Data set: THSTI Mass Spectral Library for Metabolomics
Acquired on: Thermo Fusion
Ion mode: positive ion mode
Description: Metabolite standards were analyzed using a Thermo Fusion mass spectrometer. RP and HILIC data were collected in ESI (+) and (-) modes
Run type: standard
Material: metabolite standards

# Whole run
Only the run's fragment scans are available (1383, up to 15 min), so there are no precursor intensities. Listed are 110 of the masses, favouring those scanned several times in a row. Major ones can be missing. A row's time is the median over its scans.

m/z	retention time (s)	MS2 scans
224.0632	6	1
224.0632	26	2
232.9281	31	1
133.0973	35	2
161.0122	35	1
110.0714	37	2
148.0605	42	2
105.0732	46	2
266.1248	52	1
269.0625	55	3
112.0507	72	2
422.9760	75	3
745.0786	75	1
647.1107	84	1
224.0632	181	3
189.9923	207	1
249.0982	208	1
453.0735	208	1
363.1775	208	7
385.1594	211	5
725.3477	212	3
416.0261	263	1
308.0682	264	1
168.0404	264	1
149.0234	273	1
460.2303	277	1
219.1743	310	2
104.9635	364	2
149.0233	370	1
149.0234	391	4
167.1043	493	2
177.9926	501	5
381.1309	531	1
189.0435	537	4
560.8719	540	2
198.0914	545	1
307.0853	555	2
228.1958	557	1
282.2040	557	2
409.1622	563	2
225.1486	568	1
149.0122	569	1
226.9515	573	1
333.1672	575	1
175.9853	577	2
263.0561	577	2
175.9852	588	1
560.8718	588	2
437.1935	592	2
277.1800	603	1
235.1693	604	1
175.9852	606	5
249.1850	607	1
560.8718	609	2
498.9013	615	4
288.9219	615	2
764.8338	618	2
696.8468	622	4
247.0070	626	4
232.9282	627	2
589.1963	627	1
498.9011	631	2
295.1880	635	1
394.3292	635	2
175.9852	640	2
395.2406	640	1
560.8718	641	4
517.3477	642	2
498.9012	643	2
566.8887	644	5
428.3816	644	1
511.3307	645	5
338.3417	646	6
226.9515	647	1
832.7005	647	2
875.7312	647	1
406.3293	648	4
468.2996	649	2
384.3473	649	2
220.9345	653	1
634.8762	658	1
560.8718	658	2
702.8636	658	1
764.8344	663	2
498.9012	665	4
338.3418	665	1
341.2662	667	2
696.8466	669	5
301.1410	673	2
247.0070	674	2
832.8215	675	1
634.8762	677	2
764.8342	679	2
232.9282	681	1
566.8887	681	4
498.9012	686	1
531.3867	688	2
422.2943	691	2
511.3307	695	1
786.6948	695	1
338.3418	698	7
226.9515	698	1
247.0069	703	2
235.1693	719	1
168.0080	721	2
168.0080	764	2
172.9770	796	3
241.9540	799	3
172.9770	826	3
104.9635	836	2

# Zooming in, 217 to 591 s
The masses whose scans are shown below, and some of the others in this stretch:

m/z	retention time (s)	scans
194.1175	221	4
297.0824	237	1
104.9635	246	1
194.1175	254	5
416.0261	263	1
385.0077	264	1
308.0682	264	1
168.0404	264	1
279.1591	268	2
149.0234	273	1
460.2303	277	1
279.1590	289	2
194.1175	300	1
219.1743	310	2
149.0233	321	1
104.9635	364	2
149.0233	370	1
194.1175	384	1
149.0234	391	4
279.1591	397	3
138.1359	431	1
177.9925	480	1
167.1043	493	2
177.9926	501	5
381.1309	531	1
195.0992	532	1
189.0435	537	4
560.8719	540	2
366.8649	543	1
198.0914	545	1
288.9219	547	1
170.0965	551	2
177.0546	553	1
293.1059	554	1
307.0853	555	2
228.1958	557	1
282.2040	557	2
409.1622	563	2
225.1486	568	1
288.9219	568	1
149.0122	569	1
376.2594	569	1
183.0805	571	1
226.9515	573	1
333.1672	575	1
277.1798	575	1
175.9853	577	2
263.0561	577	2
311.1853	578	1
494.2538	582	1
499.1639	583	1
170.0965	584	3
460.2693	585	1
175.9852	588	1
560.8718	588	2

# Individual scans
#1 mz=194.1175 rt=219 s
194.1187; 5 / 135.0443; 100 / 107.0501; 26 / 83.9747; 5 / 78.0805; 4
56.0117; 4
Ion formula C11H16NO2+; adduct and structure open.
Assigned peaks: m/z 107.0501 C7H7O+ (C4H9NO lost) | m/z 135.0443 C8H7O2+ (C3H9N lost) | m/z 194.1187 precursor

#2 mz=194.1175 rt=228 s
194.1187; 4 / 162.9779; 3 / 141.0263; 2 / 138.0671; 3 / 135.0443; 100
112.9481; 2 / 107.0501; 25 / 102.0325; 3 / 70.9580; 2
Ion formula C11H16NO2+; adduct and structure open.
Assigned peaks: m/z 107.0501 C7H7O+ (C4H9NO lost) | m/z 135.0443 C8H7O2+ (C3H9N lost) | m/z 194.1187 precursor

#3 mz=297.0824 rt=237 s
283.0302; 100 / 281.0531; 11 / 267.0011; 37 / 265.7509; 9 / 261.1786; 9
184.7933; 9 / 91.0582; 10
Reads as iron adduct ion (FeC10H25O4S+).

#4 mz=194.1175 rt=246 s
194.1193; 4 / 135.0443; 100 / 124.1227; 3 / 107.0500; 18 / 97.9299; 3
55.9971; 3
Ion formula C11H16NO2+; adduct and structure open.
Assigned peaks: m/z 107.0500 C7H7O+ (C4H9NO lost) | m/z 135.0443 C8H7O2+ (C3H9N lost) | m/z 194.1193 precursor

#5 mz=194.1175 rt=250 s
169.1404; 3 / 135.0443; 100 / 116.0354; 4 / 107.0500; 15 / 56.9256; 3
Ion formula C11H16NO2+; adduct and structure open.
Assigned peaks: m/z 107.0500 C7H7O+ (C4H9NO lost) | m/z 135.0443 C8H7O2+ (C3H9N lost)

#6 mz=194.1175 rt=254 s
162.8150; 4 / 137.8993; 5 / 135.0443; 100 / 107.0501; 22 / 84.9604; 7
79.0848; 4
Ion formula C11H16NO2+; adduct and structure open.
Assigned peaks: m/z 107.0501 C7H7O+ (C4H9NO lost) | m/z 135.0443 C8H7O2+ (C3H9N lost)

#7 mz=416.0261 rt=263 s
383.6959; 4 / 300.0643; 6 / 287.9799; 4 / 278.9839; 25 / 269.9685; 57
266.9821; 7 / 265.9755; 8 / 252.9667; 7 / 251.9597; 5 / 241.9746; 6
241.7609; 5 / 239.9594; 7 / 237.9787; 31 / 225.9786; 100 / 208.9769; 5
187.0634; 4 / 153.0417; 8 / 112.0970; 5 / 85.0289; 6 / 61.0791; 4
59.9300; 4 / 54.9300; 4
Reads as inorganic or metal-containing ion.

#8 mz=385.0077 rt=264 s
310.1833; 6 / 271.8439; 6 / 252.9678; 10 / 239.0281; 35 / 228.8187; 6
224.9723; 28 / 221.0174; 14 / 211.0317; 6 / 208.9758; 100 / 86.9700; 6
Reads as inorganic or metal-containing ion.

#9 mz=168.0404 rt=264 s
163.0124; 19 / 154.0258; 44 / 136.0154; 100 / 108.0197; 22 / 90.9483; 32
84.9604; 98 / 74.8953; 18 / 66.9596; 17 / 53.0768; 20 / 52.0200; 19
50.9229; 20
Mass differences fit CH4O to 136.0154, C2H4O2 to 108.0197.

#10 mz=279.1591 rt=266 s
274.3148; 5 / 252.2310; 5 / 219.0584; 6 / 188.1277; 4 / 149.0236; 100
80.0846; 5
C16H23O4+; most likely C16H22O4 as [M+H]+. No structure assigned.
Assigned peaks: m/z 149.0236 C8H5O3+

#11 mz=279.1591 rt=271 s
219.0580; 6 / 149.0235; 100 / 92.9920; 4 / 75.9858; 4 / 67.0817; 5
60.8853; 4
C16H23O4+; most likely C16H22O4 as [M+H]+. No structure assigned.
Assigned peaks: m/z 149.0235 C8H5O3+
Structure candidates for C16H22O4 [M+H]+, most likely first: Dibutyl phthalate, CCCCOC(=O)c1ccccc1C(=O)OCCCC: 0.35 | Diisobutyl phthalate, CC(C)COC(=O)c1ccccc1C(=O)OCC(C)C: 0.08 | Octyl hydrogen phthalate, CCCCCCCCOC(=O)c1ccccc1C(=O)O: 0.06 | other: 0.51

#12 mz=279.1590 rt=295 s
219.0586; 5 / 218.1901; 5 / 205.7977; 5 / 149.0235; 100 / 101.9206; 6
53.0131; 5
C16H23O4+; most likely C16H22O4 as [M+H]+. No structure assigned.
Assigned peaks: m/z 149.0235 C8H5O3+
Structure candidates for C16H22O4 [M+H]+, most likely first: Dibutyl phthalate, CCCCOC(=O)c1ccccc1C(=O)OCCCC: 0.35 | Diisobutyl phthalate, CC(C)COC(=O)c1ccccc1C(=O)OCC(C)C: 0.07 | Octyl hydrogen phthalate, CCCCCCCCOC(=O)c1ccccc1C(=O)O: 0.06 | MEHP, CCCCC(CC)COC(=O)c1ccccc1C(=O)O: 0.04 | other: 0.48

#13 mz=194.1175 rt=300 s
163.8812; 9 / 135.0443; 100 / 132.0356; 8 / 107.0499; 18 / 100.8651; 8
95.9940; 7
Ion formula C11H16NO2+; adduct and structure open.
Assigned peaks: m/z 107.0499 C7H7O+ (C4H9NO lost) | m/z 135.0443 C8H7O2+ (C3H9N lost)

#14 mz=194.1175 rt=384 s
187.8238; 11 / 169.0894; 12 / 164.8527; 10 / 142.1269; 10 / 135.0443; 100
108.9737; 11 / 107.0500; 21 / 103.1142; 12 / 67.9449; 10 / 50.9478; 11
Ion formula C11H16NO2+; adduct and structure open.
Assigned peaks: m/z 107.0500 C7H7O+ (C4H9NO lost) | m/z 135.0443 C8H7O2+ (C3H9N lost)

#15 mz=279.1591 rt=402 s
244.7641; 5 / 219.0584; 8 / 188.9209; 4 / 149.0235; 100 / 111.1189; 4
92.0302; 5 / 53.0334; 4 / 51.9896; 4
C16H23O4+; most likely C16H22O4 as [M+H]+. No structure assigned. Class: Benzene and substituted derivatives.
Assigned peaks: m/z 149.0235 C8H5O3+
Structure candidates for C16H22O4 [M+H]+, most likely first: Dibutyl phthalate, CCCCOC(=O)c1ccccc1C(=O)OCCCC: 0.35 | Octyl hydrogen phthalate, CCCCCCCCOC(=O)c1ccccc1C(=O)O: 0.06 | Diisobutyl phthalate, CC(C)COC(=O)c1ccccc1C(=O)OCC(C)C: 0.06 | MEHP, CCCCC(CC)COC(=O)c1ccccc1C(=O)O: 0.04 | other: 0.49

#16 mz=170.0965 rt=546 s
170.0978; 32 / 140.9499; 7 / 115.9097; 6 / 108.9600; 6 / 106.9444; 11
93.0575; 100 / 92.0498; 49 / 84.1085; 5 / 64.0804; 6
Ion formula C12H12N+; adduct and structure open. May be an in-source fragment.
Assigned peaks: m/z 92.0498 C6H6N+ (C6H6 lost) | m/z 93.0575 C6H7N+• | m/z 170.0978 precursor

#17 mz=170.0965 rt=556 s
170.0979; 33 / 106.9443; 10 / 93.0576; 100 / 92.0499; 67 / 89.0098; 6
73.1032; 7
Ion formula C12H12N+; adduct and structure open.
Assigned peaks: m/z 92.0499 C6H6N+ (C6H6 lost) | m/z 93.0576 C6H7N+• | m/z 170.0979 precursor

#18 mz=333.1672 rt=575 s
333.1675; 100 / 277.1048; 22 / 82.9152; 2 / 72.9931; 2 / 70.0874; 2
Ion formula C17H26NaO5+; adduct and structure open.
Assigned peaks: m/z 72.9931 C2HO3+ | m/z 277.1048 C13H18NaO5+ (C4H8 lost) | m/z 333.1675 precursor

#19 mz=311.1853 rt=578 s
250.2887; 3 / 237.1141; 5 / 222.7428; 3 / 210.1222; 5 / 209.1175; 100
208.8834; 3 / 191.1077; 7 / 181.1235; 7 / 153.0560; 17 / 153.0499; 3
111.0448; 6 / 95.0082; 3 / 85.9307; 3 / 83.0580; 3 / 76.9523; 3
Ion formula C17H27O5+; adduct and structure open. This ion alone may not settle the call.
Assigned peaks: m/z 111.0448 C6H7O2+ | m/z 153.0560 C8H9O3+ | m/z 181.1235 C11H17O2+ | m/z 191.1077 C12H15O2+ | m/z 209.1175 C12H17O3+

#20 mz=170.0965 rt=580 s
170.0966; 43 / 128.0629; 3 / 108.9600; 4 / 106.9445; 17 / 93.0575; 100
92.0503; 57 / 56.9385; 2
Ion formula C12H12N+; adduct and structure open.
Assigned peaks: m/z 92.0503 C6H6N+ (C6H6 lost) | m/z 93.0575 C6H7N+• | m/z 170.0966 precursor

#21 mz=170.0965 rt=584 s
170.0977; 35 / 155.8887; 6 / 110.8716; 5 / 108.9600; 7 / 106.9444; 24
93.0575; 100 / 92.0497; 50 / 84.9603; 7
Ion formula C12H12N+; adduct and structure open. Class: Benzene and substituted derivatives.
Assigned peaks: m/z 92.0497 C6H6N+ (C6H6 lost) | m/z 93.0575 C6H7N+• | m/z 170.0977 precursor

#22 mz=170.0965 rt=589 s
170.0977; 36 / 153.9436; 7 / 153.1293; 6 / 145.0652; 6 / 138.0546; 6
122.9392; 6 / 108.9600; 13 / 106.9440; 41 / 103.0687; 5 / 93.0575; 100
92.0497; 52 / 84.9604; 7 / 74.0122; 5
Ion formula C12H12N+; adduct and structure open.
Assigned peaks: m/z 92.0497 C6H6N+ (C6H6 lost) | m/z 93.0575 C6H7N+• | m/z 170.0977 precursor

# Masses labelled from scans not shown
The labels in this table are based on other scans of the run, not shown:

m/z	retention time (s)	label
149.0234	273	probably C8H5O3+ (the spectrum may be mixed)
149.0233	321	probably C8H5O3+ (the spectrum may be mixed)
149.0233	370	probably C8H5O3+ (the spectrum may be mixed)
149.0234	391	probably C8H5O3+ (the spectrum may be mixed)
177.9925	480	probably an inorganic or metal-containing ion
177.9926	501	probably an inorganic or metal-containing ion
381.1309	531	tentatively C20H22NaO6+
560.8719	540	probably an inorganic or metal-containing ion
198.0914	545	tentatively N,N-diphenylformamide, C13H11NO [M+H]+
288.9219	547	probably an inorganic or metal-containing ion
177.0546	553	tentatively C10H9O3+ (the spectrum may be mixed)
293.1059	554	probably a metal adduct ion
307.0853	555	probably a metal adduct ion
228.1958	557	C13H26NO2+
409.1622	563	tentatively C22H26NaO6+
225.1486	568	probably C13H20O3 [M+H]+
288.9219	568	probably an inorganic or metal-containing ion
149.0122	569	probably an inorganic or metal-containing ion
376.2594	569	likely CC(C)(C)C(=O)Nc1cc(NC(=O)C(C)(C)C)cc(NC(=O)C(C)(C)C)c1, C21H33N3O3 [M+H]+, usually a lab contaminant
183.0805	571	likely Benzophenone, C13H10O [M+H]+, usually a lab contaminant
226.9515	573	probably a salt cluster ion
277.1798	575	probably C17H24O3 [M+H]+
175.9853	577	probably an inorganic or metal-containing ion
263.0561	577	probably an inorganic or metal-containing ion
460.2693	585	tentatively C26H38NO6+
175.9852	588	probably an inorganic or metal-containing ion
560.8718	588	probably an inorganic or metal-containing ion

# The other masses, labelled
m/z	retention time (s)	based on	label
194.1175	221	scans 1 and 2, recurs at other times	C11H16NO2+ (perhaps background, or a peak's tail)
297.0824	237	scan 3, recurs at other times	probably an iron adduct ion (perhaps background, or a peak's tail)
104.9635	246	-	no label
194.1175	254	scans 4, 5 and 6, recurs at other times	C11H16NO2+ (perhaps background, or a peak's tail)
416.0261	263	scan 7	probably an inorganic or metal-containing ion
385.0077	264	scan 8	probably an inorganic or metal-containing ion
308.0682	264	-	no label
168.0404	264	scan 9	no label
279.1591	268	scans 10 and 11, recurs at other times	probably C16H22O4 [M+H]+ (perhaps background, or a peak's tail)
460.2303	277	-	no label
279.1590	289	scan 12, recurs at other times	probably C16H22O4 [M+H]+ (perhaps background, or a peak's tail)
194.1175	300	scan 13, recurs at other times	C11H16NO2+ (perhaps background, or a peak's tail)
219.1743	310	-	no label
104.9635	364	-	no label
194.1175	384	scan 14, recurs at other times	C11H16NO2+ (perhaps background, or a peak's tail)
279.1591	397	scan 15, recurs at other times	probably C16H22O4 [M+H]+ (perhaps background, or a peak's tail)
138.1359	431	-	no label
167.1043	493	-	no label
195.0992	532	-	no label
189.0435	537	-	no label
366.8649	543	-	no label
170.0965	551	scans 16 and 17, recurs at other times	C12H12N+ (perhaps background, or a peak's tail)
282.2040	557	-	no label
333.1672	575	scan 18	C17H26NaO5+
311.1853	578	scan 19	probably C17H27O5+
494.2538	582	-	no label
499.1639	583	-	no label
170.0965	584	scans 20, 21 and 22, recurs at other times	C12H12N+ (perhaps background, or a peak's tail)